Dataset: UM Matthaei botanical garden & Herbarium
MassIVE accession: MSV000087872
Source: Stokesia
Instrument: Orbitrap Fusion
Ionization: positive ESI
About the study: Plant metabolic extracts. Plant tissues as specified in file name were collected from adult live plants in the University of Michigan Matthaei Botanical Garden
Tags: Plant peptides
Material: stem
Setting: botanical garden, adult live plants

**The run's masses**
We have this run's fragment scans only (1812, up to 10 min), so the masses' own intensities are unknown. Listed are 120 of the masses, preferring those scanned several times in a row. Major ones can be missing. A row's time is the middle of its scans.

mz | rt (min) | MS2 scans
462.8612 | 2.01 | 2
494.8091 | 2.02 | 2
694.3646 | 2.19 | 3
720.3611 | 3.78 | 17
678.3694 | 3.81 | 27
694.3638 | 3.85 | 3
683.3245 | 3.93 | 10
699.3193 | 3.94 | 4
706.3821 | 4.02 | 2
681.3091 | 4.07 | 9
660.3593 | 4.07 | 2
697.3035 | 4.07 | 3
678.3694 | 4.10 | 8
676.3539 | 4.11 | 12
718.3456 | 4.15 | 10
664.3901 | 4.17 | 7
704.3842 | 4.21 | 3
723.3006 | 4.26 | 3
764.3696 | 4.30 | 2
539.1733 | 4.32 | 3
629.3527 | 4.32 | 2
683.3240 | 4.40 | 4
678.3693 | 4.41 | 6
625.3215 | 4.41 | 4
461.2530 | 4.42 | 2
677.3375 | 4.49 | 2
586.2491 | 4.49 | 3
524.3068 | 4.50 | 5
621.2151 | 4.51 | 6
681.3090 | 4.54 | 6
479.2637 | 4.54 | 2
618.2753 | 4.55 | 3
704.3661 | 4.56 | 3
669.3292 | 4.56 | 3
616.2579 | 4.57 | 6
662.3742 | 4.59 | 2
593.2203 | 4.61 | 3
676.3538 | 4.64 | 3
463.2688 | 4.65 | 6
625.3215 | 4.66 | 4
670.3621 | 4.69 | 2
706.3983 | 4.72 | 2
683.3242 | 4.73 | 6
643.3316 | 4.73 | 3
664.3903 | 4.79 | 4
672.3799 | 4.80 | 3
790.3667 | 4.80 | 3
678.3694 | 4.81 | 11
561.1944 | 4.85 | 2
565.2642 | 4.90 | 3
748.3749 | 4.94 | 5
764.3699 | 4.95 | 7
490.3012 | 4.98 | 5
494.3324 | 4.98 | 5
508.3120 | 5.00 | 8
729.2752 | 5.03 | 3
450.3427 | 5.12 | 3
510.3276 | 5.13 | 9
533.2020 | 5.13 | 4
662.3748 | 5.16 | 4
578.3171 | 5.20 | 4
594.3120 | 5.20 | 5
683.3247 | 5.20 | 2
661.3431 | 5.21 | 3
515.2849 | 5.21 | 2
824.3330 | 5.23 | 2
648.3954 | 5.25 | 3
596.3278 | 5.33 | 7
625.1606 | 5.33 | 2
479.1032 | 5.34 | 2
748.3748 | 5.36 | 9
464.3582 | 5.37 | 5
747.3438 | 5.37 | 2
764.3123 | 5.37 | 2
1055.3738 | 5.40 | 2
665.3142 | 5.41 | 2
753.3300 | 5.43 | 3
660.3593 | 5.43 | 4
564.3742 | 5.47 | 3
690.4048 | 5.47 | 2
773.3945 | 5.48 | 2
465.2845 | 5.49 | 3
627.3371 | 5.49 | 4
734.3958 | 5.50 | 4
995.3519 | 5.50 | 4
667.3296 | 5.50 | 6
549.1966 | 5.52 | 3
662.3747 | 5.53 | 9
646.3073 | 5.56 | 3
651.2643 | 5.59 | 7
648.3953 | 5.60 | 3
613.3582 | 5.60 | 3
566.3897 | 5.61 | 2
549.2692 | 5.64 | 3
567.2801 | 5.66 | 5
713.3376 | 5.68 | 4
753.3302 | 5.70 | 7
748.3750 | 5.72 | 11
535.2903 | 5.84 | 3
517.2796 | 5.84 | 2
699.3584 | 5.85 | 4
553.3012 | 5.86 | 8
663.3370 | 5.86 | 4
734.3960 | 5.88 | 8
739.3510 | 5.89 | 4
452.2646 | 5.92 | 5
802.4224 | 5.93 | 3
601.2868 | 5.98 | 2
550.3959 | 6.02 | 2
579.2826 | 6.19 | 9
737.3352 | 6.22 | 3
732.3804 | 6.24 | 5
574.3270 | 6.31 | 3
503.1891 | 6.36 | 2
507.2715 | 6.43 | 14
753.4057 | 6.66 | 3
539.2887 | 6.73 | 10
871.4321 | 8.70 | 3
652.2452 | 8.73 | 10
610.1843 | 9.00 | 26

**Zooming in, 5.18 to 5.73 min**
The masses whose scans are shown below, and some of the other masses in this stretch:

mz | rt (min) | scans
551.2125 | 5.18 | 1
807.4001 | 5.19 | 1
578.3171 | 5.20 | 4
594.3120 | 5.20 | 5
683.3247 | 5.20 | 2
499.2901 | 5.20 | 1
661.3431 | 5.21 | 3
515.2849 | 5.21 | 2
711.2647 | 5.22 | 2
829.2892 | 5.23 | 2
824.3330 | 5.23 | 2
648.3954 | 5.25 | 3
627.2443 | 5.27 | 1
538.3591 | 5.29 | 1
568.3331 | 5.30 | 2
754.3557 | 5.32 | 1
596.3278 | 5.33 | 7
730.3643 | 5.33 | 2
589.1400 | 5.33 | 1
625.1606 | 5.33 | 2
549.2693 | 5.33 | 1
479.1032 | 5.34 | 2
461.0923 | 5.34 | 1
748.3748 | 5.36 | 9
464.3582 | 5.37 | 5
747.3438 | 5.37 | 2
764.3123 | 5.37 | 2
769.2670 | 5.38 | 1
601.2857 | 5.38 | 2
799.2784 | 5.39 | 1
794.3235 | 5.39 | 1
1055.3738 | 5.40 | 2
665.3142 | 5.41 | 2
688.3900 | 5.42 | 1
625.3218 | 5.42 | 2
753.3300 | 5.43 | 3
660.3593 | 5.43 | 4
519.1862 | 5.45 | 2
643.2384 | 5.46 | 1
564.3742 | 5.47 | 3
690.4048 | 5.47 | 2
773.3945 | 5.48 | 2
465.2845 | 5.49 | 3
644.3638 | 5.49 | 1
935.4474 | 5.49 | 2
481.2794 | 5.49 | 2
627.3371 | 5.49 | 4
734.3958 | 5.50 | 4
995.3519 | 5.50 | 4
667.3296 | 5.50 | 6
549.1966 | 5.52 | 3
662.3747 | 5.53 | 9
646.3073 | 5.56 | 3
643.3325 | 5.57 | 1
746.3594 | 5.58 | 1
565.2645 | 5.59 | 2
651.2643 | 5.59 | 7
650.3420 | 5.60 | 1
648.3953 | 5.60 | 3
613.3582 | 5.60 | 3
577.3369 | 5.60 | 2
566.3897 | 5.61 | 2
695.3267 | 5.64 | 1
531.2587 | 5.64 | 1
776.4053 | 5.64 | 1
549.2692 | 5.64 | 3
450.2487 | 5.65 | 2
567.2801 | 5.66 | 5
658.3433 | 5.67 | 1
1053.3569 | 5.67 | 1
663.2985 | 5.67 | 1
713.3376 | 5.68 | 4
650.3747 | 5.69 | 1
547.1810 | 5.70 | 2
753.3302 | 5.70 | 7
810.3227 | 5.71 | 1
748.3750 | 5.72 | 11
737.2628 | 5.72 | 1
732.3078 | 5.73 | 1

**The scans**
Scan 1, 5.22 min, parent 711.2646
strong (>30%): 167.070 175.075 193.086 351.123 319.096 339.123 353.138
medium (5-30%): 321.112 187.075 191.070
Ion formula probably C37H43O14+.
Annotated peaks:
167.070 C9H11O3+
175.075 C11H11O2+
187.075 C12H11O2+
191.070 C11H11O3+
193.086 C11H13O3+
319.096 C20H15O4+
321.112 C20H17O4+
339.123 C20H19O5+
351.123 C21H19O5+
353.138 C21H21O5+

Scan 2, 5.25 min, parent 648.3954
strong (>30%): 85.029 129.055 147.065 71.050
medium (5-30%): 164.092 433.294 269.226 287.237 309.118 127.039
[M+NH4]+ of C32H54O12; a weak lead is CC1OC(OC2C(OCC3(C)CCCC4(C)C3CCC35CC(CCC34)C(O)(CO)C5)OC(CO)C(O)C2O)C(O)C(O)C1O or something close to it.
Candidates for C32H54O12 [M+NH4]+, with the chance of each:
CC1OC(OC2C(OCC3(C)CCCC4(C)C3CCC35CC(CCC34)C(O)(CO)C5)OC(CO)C(O)C2O)C(O)C(O)C1O 0.22
not listed 0.78
Annotated peaks:
71.050 C4H7O+
85.029 C4H5O2+
127.039 C6H7O3+
129.055 C6H9O3+
147.065 C6H11O4+
164.092 C6H14NO4+
269.226 C20H29+
287.237 C20H31O+
309.118 C12H21O9+

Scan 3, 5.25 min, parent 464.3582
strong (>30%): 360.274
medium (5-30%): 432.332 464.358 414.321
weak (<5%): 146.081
Precursor ion composition C24H50NO7+; no structure assigned.
Annotated peaks:
146.081 C6H12NO3+
360.274 C19H38NO5+
414.321 C23H44NO5+
432.332 C23H46NO6+
464.358 C24H50NO7+ (precursor)

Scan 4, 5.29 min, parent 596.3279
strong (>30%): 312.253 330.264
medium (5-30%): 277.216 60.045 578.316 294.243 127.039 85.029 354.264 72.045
Ion C27H50NO13+, likely [M+H]+ of C27H49NO13; structure open.
Annotated peaks:
60.045 C2H6NO+
72.045 C3H6NO+
85.029 C4H5O2+
127.039 C6H7O3+
277.216 C18H29O2+
294.243 C18H32NO2+
312.253 C18H34NO3+
330.264 C18H36NO4+
354.264 C20H36NO4+
578.316 C27H48NO12+

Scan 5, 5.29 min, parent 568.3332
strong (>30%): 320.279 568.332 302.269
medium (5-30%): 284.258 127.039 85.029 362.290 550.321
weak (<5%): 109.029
Ion C26H50NO12+, likely [M+H]+ of C26H49NO12; structure open.
Annotated peaks:
85.029 C4H5O2+
109.029 C6H5O2+
127.039 C6H7O3+
284.258 C17H34NO2+
302.269 C17H36NO3+
320.279 C17H38NO4+
362.290 C19H40NO5+
550.321 C26H48NO11+
568.332 C26H50NO12+ (precursor)

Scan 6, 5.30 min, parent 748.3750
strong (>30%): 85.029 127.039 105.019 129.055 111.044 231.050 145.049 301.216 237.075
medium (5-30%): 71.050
Ion C35H58NO16+, likely [M+NH4]+ of C35H54O16; structure open.
Annotated peaks:
71.050 C4H7O+
85.029 C4H5O2+
105.019 C3H5O4+
111.044 C6H7O2+
127.039 C6H7O3+
129.055 C6H9O3+
145.049 C6H9O4+
231.050 C9H11O7+
237.075 C12H13O5+
301.216 C20H29O2+

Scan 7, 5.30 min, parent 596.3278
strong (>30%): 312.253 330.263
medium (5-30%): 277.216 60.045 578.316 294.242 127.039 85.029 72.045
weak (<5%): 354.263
Ion formula C27H50NO13+; adduct and structure open.
Annotated peaks:
60.045 C2H6NO+
72.045 C3H6NO+
85.029 C4H5O2+
127.039 C6H7O3+
277.216 C18H29O2+
294.242 C18H32NO2+
312.253 C18H34NO3+
330.263 C18H36NO4+
354.263 C20H36NO4+
578.316 C27H48NO12+

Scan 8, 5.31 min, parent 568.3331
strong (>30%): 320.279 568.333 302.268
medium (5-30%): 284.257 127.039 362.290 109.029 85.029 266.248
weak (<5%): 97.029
Ion C26H50NO12+, likely [M+H]+ of C26H49NO12; structure open.
Annotated peaks:
85.029 C4H5O2+
97.029 C5H5O2+
109.029 C6H5O2+
127.039 C6H7O3+
266.248 C17H32NO+
284.257 C17H34NO2+
302.268 C17H36NO3+
320.279 C17H38NO4+
362.290 C19H40NO5+
568.333 C26H50NO12+ (precursor)

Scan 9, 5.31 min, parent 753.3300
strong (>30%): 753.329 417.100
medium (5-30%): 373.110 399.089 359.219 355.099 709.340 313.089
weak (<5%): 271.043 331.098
Elutes with scan 6, and together they fit one molecule, C35H54O16, as [M+NH4]+ there and [M+Na]+ here. That would make the ion C35H54NaO16+.
Annotated peaks:
271.043 C9H12NaO8+
313.089 C12H18NaO8+
331.098 C21H15O4+
355.099 C14H20NaO9+
359.219 C20H32NaO4+
373.110 C14H22NaO10+
399.089 C15H20NaO11+
417.100 C15H22NaO12+
709.340 C34H54NaO14+
753.329 C35H54NaO16+ (precursor)

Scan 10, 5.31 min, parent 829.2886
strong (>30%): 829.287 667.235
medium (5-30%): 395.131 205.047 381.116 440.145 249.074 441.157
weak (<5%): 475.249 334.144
Ion C39H50NaO18+, likely [M+Na]+ of C39H50O18; structure open.
Candidates for C39H50O18 [M+Na]+, with the chance of each:
COc1cc(C2OCC3C(c4cc(OC)c(OC(CO)C(O)c5cc(OC)c(OC6OC(CO)C(O)C(O)C6O)c(OC)c5)c(OC)c4)OCC23)cc(OC)c1O 0.29
COc1cc(C(O)C(CO)Oc2c(OC)cc(C3OCC4C(c5cc(OC)c(OC6OC(CO)C(O)C(O)C6O)c(OC)c5)OCC34)cc2OC)cc(OC)c1O 0.07
COc1cc(C2OCC3C(c4cc(OC)c(OC(CO)C(O)c5ccc(OC)c(OC6OC(CO)C(O)C(O)C6O)c5OC)c(OC)c4)OCC23)cc(OC)c1O (in silico) 0.03
not listed 0.61
Annotated peaks:
205.047 C9H10NaO4+
249.074 C11H14NaO5+
381.116 C16H22NaO9+
395.131 C17H24NaO9+
475.249 C30H35O5+
667.235 C33H40NaO13+
829.287 C39H50NaO18+ (precursor)

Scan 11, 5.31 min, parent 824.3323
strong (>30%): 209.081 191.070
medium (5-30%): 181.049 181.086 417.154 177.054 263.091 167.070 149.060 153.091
Appears at about the same time as scan 10, and the two masses fit one molecule, C39H50O18, as [M+Na]+ there and [M+NH4]+ here. So this ion is probably C39H54NO18+.
Candidates for C39H50O18 [M+NH4]+, with the chance of each:
COc1cc(C2OCC3C(c4cc(OC)c(OC(CO)C(O)c5cc(OC)c(OC6OC(CO)C(O)C(O)C6O)c(OC)c5)c(OC)c4)OCC23)cc(OC)c1O 0.09
COc1cc(C(O)C(CO)Oc2c(OC)cc(C3OCC4C(c5cc(OC)c(OC6OC(CO)C(O)C(O)C6O)c(OC)c5)OCC34)cc2OC)cc(OC)c1O 0.07
not listed 0.84
Annotated peaks:
149.060 C9H9O2+
153.091 C9H13O2+
167.070 C9H11O3+
177.054 C10H9O3+
181.049 C9H9O4+
181.086 C10H13O3+
191.070 C11H11O3+
209.081 C11H13O4+
263.091 C14H15O5+
417.154 C22H25O8+

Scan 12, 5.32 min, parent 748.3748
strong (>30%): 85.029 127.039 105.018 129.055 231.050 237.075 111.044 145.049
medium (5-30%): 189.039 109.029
Ion C35H58NO16+, likely [M+NH4]+ of C35H54O16; structure open. Likely class: Prenol lipids.
Annotated peaks:
85.029 C4H5O2+
105.018 C3H5O4+
109.029 C6H5O2+
111.044 C6H7O2+
127.039 C6H7O3+
129.055 C6H9O3+
145.049 C6H9O4+
189.039 C7H9O6+
231.050 C9H11O7+
237.075 C12H13O5+

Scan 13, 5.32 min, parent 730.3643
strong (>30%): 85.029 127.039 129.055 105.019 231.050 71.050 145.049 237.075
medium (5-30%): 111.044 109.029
Ion C35H56NO15+, likely [M+NH4]+ of C35H52O15; structure open. Likely class: Prenol lipids.
Annotated peaks:
71.050 C4H7O+
85.029 C4H5O2+
105.019 C3H5O4+
109.029 C6H5O2+
111.044 C6H7O2+
127.039 C6H7O3+
129.055 C6H9O3+
145.049 C6H9O4+
231.050 C9H11O7+
237.075 C12H13O5+

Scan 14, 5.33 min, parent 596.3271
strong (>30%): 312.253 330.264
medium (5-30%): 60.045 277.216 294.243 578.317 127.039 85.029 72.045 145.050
Ion formula C27H50NO13+; adduct and structure open.
Annotated peaks:
60.045 C2H6NO+
72.045 C3H6NO+
85.029 C4H5O2+
127.039 C6H7O3+
145.050 C6H9O4+
277.216 C18H29O2+
294.243 C18H32NO2+
312.253 C18H34NO3+
330.264 C18H36NO4+
578.317 C27H48NO12+

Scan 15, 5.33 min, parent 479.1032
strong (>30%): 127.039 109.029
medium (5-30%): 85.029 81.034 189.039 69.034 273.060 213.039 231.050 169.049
Ion formula probably C18H23O15+.
Annotated peaks:
69.034 C4H5O+
81.034 C5H5O+
85.029 C4H5O2+
109.029 C6H5O2+
127.039 C6H7O3+
169.049 C8H9O4+
189.039 C7H9O6+
213.039 C9H9O6+
231.050 C9H11O7+
273.060 C11H13O8+

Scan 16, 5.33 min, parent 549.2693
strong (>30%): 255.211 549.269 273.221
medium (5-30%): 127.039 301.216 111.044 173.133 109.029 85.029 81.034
Ion formula probably C29H41O10+.
Annotated peaks:
81.034 C5H5O+
85.029 C4H5O2+
109.029 C6H5O2+
111.044 C6H7O2+
127.039 C6H7O3+
173.133 C13H17+
255.211 C19H27+
273.221 C19H29O+
301.216 C20H29O2+
549.269 C29H41O10+ (precursor)

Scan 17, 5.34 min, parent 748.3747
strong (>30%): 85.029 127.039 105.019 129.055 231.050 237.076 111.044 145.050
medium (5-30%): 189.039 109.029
Ion C35H58NO16+, likely [M+NH4]+ of C35H54O16; structure open.
Annotated peaks:
85.029 C4H5O2+
105.019 C3H5O4+
109.029 C6H5O2+
111.044 C6H7O2+
127.039 C6H7O3+
129.055 C6H9O3+
145.050 C6H9O4+
189.039 C7H9O6+
231.050 C9H11O7+
237.076 C12H13O5+

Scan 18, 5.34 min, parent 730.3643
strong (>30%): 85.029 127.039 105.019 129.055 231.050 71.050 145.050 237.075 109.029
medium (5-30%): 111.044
Ion C35H56NO15+, likely [M+NH4]+ of C35H52O15; structure open.
Annotated peaks:
71.050 C4H7O+
85.029 C4H5O2+
105.019 C3H5O4+
109.029 C6H5O2+
111.044 C6H7O2+
127.039 C6H7O3+
129.055 C6H9O3+
145.050 C6H9O4+
231.050 C9H11O7+
237.075 C12H13O5+

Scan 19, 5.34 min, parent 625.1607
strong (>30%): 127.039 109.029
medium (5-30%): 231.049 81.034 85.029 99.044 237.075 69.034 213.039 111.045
Ion C24H33O19+, likely [M+H]+ of C24H32O19; structure open.
Annotated peaks:
69.034 C4H5O+
81.034 C5H5O+
85.029 C4H5O2+
99.044 C5H7O2+
109.029 C6H5O2+
111.045 C6H7O2+
127.039 C6H7O3+
213.039 C9H9O6+
231.049 C9H11O7+
237.075 C12H13O5+

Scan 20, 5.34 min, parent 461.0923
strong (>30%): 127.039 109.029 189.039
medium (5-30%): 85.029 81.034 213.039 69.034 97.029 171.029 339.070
Ion formula probably C18H21O14+.
Annotated peaks:
69.034 C4H5O+
81.034 C5H5O+
85.029 C4H5O2+
97.029 C5H5O2+
109.029 C6H5O2+
127.039 C6H7O3+
171.029 C7H7O5+
189.039 C7H9O6+
213.039 C9H9O6+
339.070 C15H15O9+

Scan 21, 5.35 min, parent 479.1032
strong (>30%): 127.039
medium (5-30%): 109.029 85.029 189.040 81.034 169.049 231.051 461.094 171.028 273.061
Ion formula probably C18H23O15+.
Annotated peaks:
81.034 C5H5O+
85.029 C4H5O2+
109.029 C6H5O2+
127.039 C6H7O3+
169.049 C8H9O4+
171.028 C7H7O5+
189.040 C7H9O6+
231.051 C9H11O7+
273.061 C11H13O8+
461.094 C18H21O14+

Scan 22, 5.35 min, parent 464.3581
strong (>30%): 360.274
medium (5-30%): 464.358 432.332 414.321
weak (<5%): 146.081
Ion C24H50NO7+; neutral C24H49NO7, RDBE 1; structure open.
Annotated peaks:
146.081 C6H12NO3+
360.274 C19H38NO5+
414.321 C23H44NO5+
432.332 C23H46NO6+
464.358 C24H50NO7+ (precursor)

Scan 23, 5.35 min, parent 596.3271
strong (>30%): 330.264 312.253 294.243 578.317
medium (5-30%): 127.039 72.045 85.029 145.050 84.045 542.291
Ion formula C27H50NO13+; adduct and structure open.
Annotated peaks:
72.045 C3H6NO+
84.045 C4H6NO+
85.029 C4H5O2+
127.039 C6H7O3+
145.050 C6H9O4+
294.243 C18H32NO2+
312.253 C18H34NO3+
330.264 C18H36NO4+
578.317 C27H48NO12+

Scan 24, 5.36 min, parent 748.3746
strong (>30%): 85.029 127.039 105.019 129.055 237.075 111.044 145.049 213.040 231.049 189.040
Ion formula C35H58NO16+; adduct and structure open.
Annotated peaks:
85.029 C4H5O2+
105.019 C3H5O4+
111.044 C6H7O2+
127.039 C6H7O3+
129.055 C6H9O3+
145.049 C6H9O4+
189.040 C7H9O6+
213.040 C9H9O6+
231.049 C9H11O7+
237.075 C12H13O5+

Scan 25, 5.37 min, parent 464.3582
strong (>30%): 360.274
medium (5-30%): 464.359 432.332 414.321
The ion is best explained as C24H50NO7+.
Annotated peaks:
360.274 C19H38NO5+
414.321 C23H44NO5+
432.332 C23H46NO6+
464.359 C24H50NO7+ (precursor)

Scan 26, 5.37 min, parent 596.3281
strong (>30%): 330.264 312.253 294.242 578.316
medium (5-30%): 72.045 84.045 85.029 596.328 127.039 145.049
Ion formula C27H50NO13+; adduct and structure open.
Annotated peaks:
72.045 C3H6NO+
84.045 C4H6NO+
85.029 C4H5O2+
127.039 C6H7O3+
145.049 C6H9O4+
294.242 C18H32NO2+
312.253 C18H34NO3+
330.264 C18H36NO4+
578.316 C27H48NO12+
596.328 C27H50NO13+ (precursor)

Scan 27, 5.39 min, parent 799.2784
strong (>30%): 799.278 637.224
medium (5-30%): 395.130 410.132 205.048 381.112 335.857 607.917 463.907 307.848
Ion C38H48NaO17+, likely [M+Na]+ of C38H48O17; structure open.
Candidates for C38H48O17 [M+Na]+, with the chance of each:
COc1cc(C2Oc3c(OC)cc(C=CCO)cc3C2CO)cc(OC)c1OC(CO)C(O)c1cc(OC)c(OC2OC(CO)C(O)C(O)C2O)c(OC)c1 (in silico) 0.06
COc1cc(C2OCC3C(c4cc(OC)c(OC(CO)C(O)c5cc(OC)c(OC6OC(CO)C(O)C(O)C6O)c(OC)c5)c(OC)c4)OCC23)ccc1O (in silico) 0.05
not listed 0.89
Annotated peaks:
205.048 C9H10NaO4+
637.224 C32H38NaO12+
799.278 C38H48NaO17+ (precursor)

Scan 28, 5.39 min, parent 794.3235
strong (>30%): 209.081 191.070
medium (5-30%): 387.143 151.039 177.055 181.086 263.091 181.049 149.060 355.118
Appears at about the same time as scan 27, and together they fit one molecule, C38H48O17, as [M+Na]+ there and [M+NH4]+ here. [M+NH4]+ of C38H48O17; a weak lead is COc1cc(C(O)C(CO)Oc2c(OC)cc(C3OC(c4cc(OC)c(O)c(OC)c4)C4COCC34)cc2OC)ccc1OC1OC(CO)C(O)C(O)C1O or something close to it. Likely class: Lignan glycosides.
Annotated peaks:
149.060 C9H9O2+
151.039 C8H7O3+
177.055 C10H9O3+
181.049 C9H9O4+
181.086 C10H13O3+
191.070 C11H11O3+
209.081 C11H13O4+
263.091 C14H15O5+
355.118 C20H19O6+
387.143 C21H23O7+

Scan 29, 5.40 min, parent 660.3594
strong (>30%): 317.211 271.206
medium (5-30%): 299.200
Ion C32H54NO13+, likely [M+NH4]+ of C32H50O13; structure open.
Annotated peaks:
271.206 C19H27O+
299.200 C20H27O2+
317.211 C20H29O3+

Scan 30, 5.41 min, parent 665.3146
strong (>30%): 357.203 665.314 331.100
Elutes with scan 29, and together they fit one molecule, C32H50O13, as [M+NH4]+ there and [M+Na]+ here. The ion is then C32H50NaO13+.
Annotated peaks:
331.100 C12H20NaO9+
357.203 C20H30NaO4+
665.314 C32H50NaO13+ (precursor)

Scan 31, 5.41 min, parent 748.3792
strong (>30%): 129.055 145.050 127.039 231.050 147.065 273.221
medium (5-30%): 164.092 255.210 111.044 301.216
Ion formula C35H58NO16+; adduct and structure open.
Annotated peaks:
111.044 C6H7O2+
127.039 C6H7O3+
129.055 C6H9O3+
145.050 C6H9O4+
147.065 C6H11O4+
164.092 C6H14NO4+
231.050 C9H11O7+
255.210 C19H27+
273.221 C19H29O+
301.216 C20H29O2+

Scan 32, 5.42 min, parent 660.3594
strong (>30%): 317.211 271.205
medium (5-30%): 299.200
Ion C32H54NO13+, likely [M+NH4]+ of C32H50O13; structure open.
Annotated peaks:
271.205 C19H27O+
299.200 C20H27O2+
317.211 C20H29O3+

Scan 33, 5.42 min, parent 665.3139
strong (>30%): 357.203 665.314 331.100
Comes out with scan 29, and together they fit one molecule, C32H50O13, as [M+NH4]+ there and [M+Na]+ here. So this ion is probably C32H50NaO13+.
Annotated peaks:
331.100 C12H20NaO9+
357.203 C20H30NaO4+
665.314 C32H50NaO13+ (precursor)

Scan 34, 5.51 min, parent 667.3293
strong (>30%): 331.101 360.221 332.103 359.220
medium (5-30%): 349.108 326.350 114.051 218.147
Ion formula probably C32H52NaO13+.
Annotated peaks:
331.101 C12H20NaO9+
349.108 C21H17O5+

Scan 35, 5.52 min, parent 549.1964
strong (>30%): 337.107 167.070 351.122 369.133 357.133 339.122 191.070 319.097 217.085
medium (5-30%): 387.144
[M+H]+ of C27H32O12; a weak lead is COc1cc(C2Oc3c(OC)cc(C=CC=O)cc3C2COC2OC(CO)C(O)C(O)C2O)cc(OC)c1O or something close to it.
Candidates for C27H32O12 [M+H]+, with the chance of each:
COc1cc(C2Oc3c(OC)cc(C=CC=O)cc3C2COC2OC(CO)C(O)C(O)C2O)cc(OC)c1O 0.27
not listed 0.73
Annotated peaks:
167.070 C9H11O3+
191.070 C11H11O3+
217.085 C13H13O3+
337.107 C20H17O5+
339.122 C20H19O5+
351.122 C21H19O5+
357.133 C20H21O6+
369.133 C21H21O6+
387.144 C21H23O7+

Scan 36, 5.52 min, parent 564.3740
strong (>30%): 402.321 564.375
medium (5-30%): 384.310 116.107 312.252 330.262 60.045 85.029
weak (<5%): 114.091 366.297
Losses from the precursor: C6H10O5 to 402.321, C6H12O6 to 384.310. Small ions: 85.029 C4H5O2+, 60.045 C2H6NO+.

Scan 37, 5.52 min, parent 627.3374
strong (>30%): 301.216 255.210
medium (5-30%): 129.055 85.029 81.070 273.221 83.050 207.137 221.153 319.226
Ion C32H51O12+, likely [M+H]+ of C32H50O12; structure open.
Annotated peaks:
81.070 C6H9+
83.050 C5H7O+
85.029 C4H5O2+
129.055 C6H9O3+
207.137 C13H19O2+
221.153 C14H21O2+
255.210 C19H27+
273.221 C19H29O+
301.216 C20H29O2+
319.226 C20H31O3+

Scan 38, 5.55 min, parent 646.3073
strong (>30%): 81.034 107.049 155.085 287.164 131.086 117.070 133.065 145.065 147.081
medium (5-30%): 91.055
Ion C30H48NO14+, likely [M+NH4]+ of C30H44O14; structure open.
Annotated peaks:
81.034 C5H5O+
91.055 C7H7+
107.049 C7H7O+
117.070 C9H9+
131.086 C10H11+
133.065 C9H9O+
145.065 C10H9O+
147.081 C10H11O+
155.085 C12H11+
287.164 C18H23O3+

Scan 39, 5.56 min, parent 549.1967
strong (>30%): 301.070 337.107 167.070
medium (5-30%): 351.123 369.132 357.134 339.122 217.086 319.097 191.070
[M+H]+ of C27H32O12; a weak lead is COc1cc(C2Oc3c(OC)cc(C=CC=O)cc3C2COC2OC(CO)C(O)C(O)C2O)cc(OC)c1O or something close to it. Likely class: 2-arylbenzofuran flavonoids.
Candidates for C27H32O12 [M+H]+, with the chance of each:
COc1cc(C2Oc3c(OC)cc(C=CC=O)cc3C2COC2OC(CO)C(O)C(O)C2O)cc(OC)c1O 0.26
not listed 0.74
Annotated peaks:
167.070 C9H11O3+
191.070 C11H11O3+
217.086 C13H13O3+
301.070 C16H13O6+
337.107 C20H17O5+
339.122 C20H19O5+
351.123 C21H19O5+
357.134 C20H21O6+
369.132 C21H21O6+

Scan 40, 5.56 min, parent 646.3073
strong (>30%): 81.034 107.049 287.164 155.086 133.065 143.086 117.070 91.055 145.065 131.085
Ion C30H48NO14+, likely [M+NH4]+ of C30H44O14; structure open.
Annotated peaks:
81.034 C5H5O+
91.055 C7H7+
107.049 C7H7O+
117.070 C9H9+
131.085 C10H11+
133.065 C9H9O+
143.086 C11H11+
145.065 C10H9O+
155.086 C12H11+
287.164 C18H23O3+

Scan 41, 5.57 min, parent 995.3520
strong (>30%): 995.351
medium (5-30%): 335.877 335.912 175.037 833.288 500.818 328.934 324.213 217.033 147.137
Ion formula C48H60NaO21+; adduct and structure open. This scan alone may not settle the call.

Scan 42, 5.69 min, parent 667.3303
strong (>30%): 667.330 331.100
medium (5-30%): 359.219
Ion formula probably C32H52NaO13+.
Annotated peaks:
331.100 C12H20NaO9+
359.219 C20H32NaO4+
667.330 C32H52NaO13+ (precursor)

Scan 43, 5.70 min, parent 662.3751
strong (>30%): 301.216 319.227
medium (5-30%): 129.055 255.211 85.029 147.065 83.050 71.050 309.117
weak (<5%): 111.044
Ion C32H56NO13+, likely [M+NH4]+ of C32H52O13; structure open.
Annotated peaks:
71.050 C4H7O+
83.050 C5H7O+
85.029 C4H5O2+
111.044 C6H7O2+
129.055 C6H9O3+
147.065 C6H11O4+
255.211 C19H27+
301.216 C20H29O2+
319.227 C20H31O3+

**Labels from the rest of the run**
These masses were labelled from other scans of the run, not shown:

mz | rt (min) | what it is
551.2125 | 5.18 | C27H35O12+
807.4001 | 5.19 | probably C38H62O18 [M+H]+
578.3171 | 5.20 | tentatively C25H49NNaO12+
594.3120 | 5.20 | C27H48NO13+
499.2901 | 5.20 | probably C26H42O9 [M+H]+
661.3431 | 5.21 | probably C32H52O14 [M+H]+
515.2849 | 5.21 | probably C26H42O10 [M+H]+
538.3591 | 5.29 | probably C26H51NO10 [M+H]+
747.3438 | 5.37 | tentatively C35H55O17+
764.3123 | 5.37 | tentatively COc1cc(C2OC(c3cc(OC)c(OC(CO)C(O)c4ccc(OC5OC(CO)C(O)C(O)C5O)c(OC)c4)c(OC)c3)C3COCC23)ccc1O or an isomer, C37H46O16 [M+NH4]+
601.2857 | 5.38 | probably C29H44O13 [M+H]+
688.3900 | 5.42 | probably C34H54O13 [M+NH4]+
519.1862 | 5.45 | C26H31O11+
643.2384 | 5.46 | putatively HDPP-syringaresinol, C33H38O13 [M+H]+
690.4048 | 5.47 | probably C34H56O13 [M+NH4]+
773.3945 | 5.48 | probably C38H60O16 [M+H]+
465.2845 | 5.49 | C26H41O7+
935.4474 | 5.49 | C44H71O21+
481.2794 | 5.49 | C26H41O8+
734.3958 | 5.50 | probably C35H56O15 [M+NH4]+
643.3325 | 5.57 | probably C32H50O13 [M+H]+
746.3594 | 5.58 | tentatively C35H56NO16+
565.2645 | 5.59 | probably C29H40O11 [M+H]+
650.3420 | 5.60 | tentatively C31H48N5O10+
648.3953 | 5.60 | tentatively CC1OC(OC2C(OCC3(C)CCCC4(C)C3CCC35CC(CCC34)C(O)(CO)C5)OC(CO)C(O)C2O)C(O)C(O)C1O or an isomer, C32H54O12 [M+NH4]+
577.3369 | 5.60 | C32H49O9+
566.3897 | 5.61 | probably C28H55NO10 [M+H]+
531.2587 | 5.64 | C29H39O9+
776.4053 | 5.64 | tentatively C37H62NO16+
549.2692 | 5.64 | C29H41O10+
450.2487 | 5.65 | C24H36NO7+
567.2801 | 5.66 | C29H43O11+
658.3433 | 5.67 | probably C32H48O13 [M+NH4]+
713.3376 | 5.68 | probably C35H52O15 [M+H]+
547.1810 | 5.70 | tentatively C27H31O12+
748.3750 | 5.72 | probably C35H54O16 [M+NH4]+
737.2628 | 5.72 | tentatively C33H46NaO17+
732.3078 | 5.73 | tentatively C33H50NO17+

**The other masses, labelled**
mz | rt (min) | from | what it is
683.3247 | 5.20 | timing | probably [M+Na]+ of the molecule that gives 661.3431 (C32H52O14)
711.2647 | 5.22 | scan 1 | tentatively C37H43O14+
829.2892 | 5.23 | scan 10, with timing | probably [M+Na]+ of the molecule that gives 824.3330 (C39H50O18)
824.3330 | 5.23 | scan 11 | probably C39H50O18 [M+NH4]+
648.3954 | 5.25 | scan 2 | tentatively CC1OC(OC2C(OCC3(C)CCCC4(C)C3CCC35CC(CCC34)C(O)(CO)C5)OC(CO)C(O)C2O)C(O)C(O)C1O or an isomer, C32H54O12 [M+NH4]+
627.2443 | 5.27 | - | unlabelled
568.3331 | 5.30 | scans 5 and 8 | probably C26H49NO12 [M+H]+
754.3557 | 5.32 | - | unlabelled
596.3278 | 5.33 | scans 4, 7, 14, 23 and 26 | probably C27H49NO13 [M+H]+
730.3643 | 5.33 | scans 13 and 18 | probably C35H52O15 [M+NH4]+
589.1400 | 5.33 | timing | probably [M+H-2H2O]+ of the molecule that gives 625.1606 (C24H32O19)
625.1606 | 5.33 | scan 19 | probably C24H32O19 [M+H]+
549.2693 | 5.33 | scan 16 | tentatively C29H41O10+
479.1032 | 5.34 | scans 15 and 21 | tentatively C18H23O15+
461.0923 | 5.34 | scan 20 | tentatively C18H21O14+
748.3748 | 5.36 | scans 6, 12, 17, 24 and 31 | probably C35H54O16 [M+NH4]+
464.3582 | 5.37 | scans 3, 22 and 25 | C24H50NO7+
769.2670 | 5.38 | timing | probably [M+Na]+ of the molecule that gives 764.3123 (C37H46O16)
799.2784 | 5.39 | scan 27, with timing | probably [M+Na]+ of the molecule that gives 794.3235 (C38H48O17)
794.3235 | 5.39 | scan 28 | tentatively COc1cc(C(O)C(CO)Oc2c(OC)cc(C3OC(c4cc(OC)c(O)c(OC)c4)C4COCC34)cc2OC)ccc1OC1OC(CO)C(O)C(O)C1O or an isomer, C38H48O17 [M+NH4]+
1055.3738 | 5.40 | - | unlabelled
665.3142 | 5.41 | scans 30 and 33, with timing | probably [M+Na]+ of the molecule that gives 660.3593 (C32H50O13)
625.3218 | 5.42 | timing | probably [M+H-H2O]+ of the molecule that gives 660.3593 (C32H50O13)
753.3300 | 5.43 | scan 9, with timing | probably [M+Na]+ of the molecule that gives 748.3748 (C35H54O16)
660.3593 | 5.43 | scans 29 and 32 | probably C32H50O13 [M+NH4]+
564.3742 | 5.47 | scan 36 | unlabelled
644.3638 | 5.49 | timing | probably [M+NH4]+ of the molecule that gives 627.3371 (C32H50O12)
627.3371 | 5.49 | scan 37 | probably C32H50O12 [M+H]+
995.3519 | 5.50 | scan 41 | probably C48H60NaO21+
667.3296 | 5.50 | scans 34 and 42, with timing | probably [M+Na]+ of the molecule that gives 662.3747 (C32H52O13)
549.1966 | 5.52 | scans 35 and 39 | tentatively COc1cc(C2Oc3c(OC)cc(C=CC=O)cc3C2COC2OC(CO)C(O)C(O)C2O)cc(OC)c1O or an isomer, C27H32O12 [M+H]+
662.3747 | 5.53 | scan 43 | probably C32H52O13 [M+NH4]+
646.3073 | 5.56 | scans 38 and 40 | probably C30H44O14 [M+NH4]+
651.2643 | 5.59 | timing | probably [M+Na]+ of the molecule that gives 646.3073 (C30H44O14)
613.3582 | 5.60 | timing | probably [M+H-H2O]+ of the molecule that gives 648.3953 (C32H54O12)
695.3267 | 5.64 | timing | probably [M+H-H2O]+ of the molecule that gives 713.3376 (C35H52O15)
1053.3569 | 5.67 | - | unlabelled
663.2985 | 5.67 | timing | probably [M+Na]+ of the molecule that gives 658.3433 (C32H48O13)
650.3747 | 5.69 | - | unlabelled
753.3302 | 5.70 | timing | probably [M+Na]+ of the molecule that gives 748.3750 (C35H54O16)
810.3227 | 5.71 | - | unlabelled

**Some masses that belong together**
- At 5.21 min, 2 masses probably come from one molecule, C32H52O14: 661.3431 [M+H]+ and 683.3247 [M+Na]+.
- At 5.23 min, 2 masses probably come from one molecule, C39H50O18: 824.3330 [M+NH4]+ and 829.2892 [M+Na]+.
- At 5.33 min, 2 masses probably come from one molecule, C24H32O19: 625.1606 [M+H]+ and 589.1400 [M+H-2H2O]+.
- At 5.36 min, 2 masses probably come from one molecule, C35H54O16: 748.3748 [M+NH4]+ and 753.3300 [M+Na]+.
- At 5.37 min, 2 masses probably come from one molecule, tentatively COc1cc(C2OC(c3cc(OC)c(OC(CO)C(O)c4ccc(OC5OC(CO)C(O)C(O)C5O)c(OC)c4)c(OC)c3)C3COCC23)ccc1O or an isomer (C37H46O16): 764.3123 [M+NH4]+ and 769.2670 [M+Na]+.
- At 5.39 min, 2 masses probably come from one molecule, tentatively COc1cc(C(O)C(CO)Oc2c(OC)cc(C3OC(c4cc(OC)c(O)c(OC)c4)C4COCC34)cc2OC)ccc1OC1OC(CO)C(O)C(O)C1O or an isomer (C38H48O17): 794.3235 [M+NH4]+ and 799.2784 [M+Na]+.
- At 5.43 min, 3 masses probably come from one molecule, C32H50O13: 660.3593 [M+NH4]+, 665.3142 [M+Na]+ and 625.3218 [M+H-H2O]+.
- At 5.49 min, 2 masses probably come from one molecule, C32H50O12: 627.3371 [M+H]+ and 644.3638 [M+NH4]+.
- At 5.53 min, 2 masses probably come from one molecule, C32H52O13: 662.3747 [M+NH4]+ and 667.3296 [M+Na]+.
- At 5.56 min, 2 masses probably come from one molecule, C30H44O14: 646.3073 [M+NH4]+ and 651.2643 [M+Na]+.
- At 5.60 min, 2 masses probably come from one molecule, tentatively CC1OC(OC2C(OCC3(C)CCCC4(C)C3CCC35CC(CCC34)C(O)(CO)C5)OC(CO)C(O)C2O)C(O)C(O)C1O or an isomer (C32H54O12): 648.3953 [M+NH4]+ and 613.3582 [M+H-H2O]+.
- At 5.67 min, 2 masses probably come from one molecule, C32H48O13: 658.3433 [M+NH4]+ and 663.2985 [M+Na]+.
- At 5.68 min, 2 masses probably come from one molecule, C35H52O15: 713.3376 [M+H]+ and 695.3267 [M+H-H2O]+.
- At 5.72 min, 2 masses probably come from one molecule, C35H54O16: 748.3750 [M+NH4]+ and 753.3302 [M+Na]+.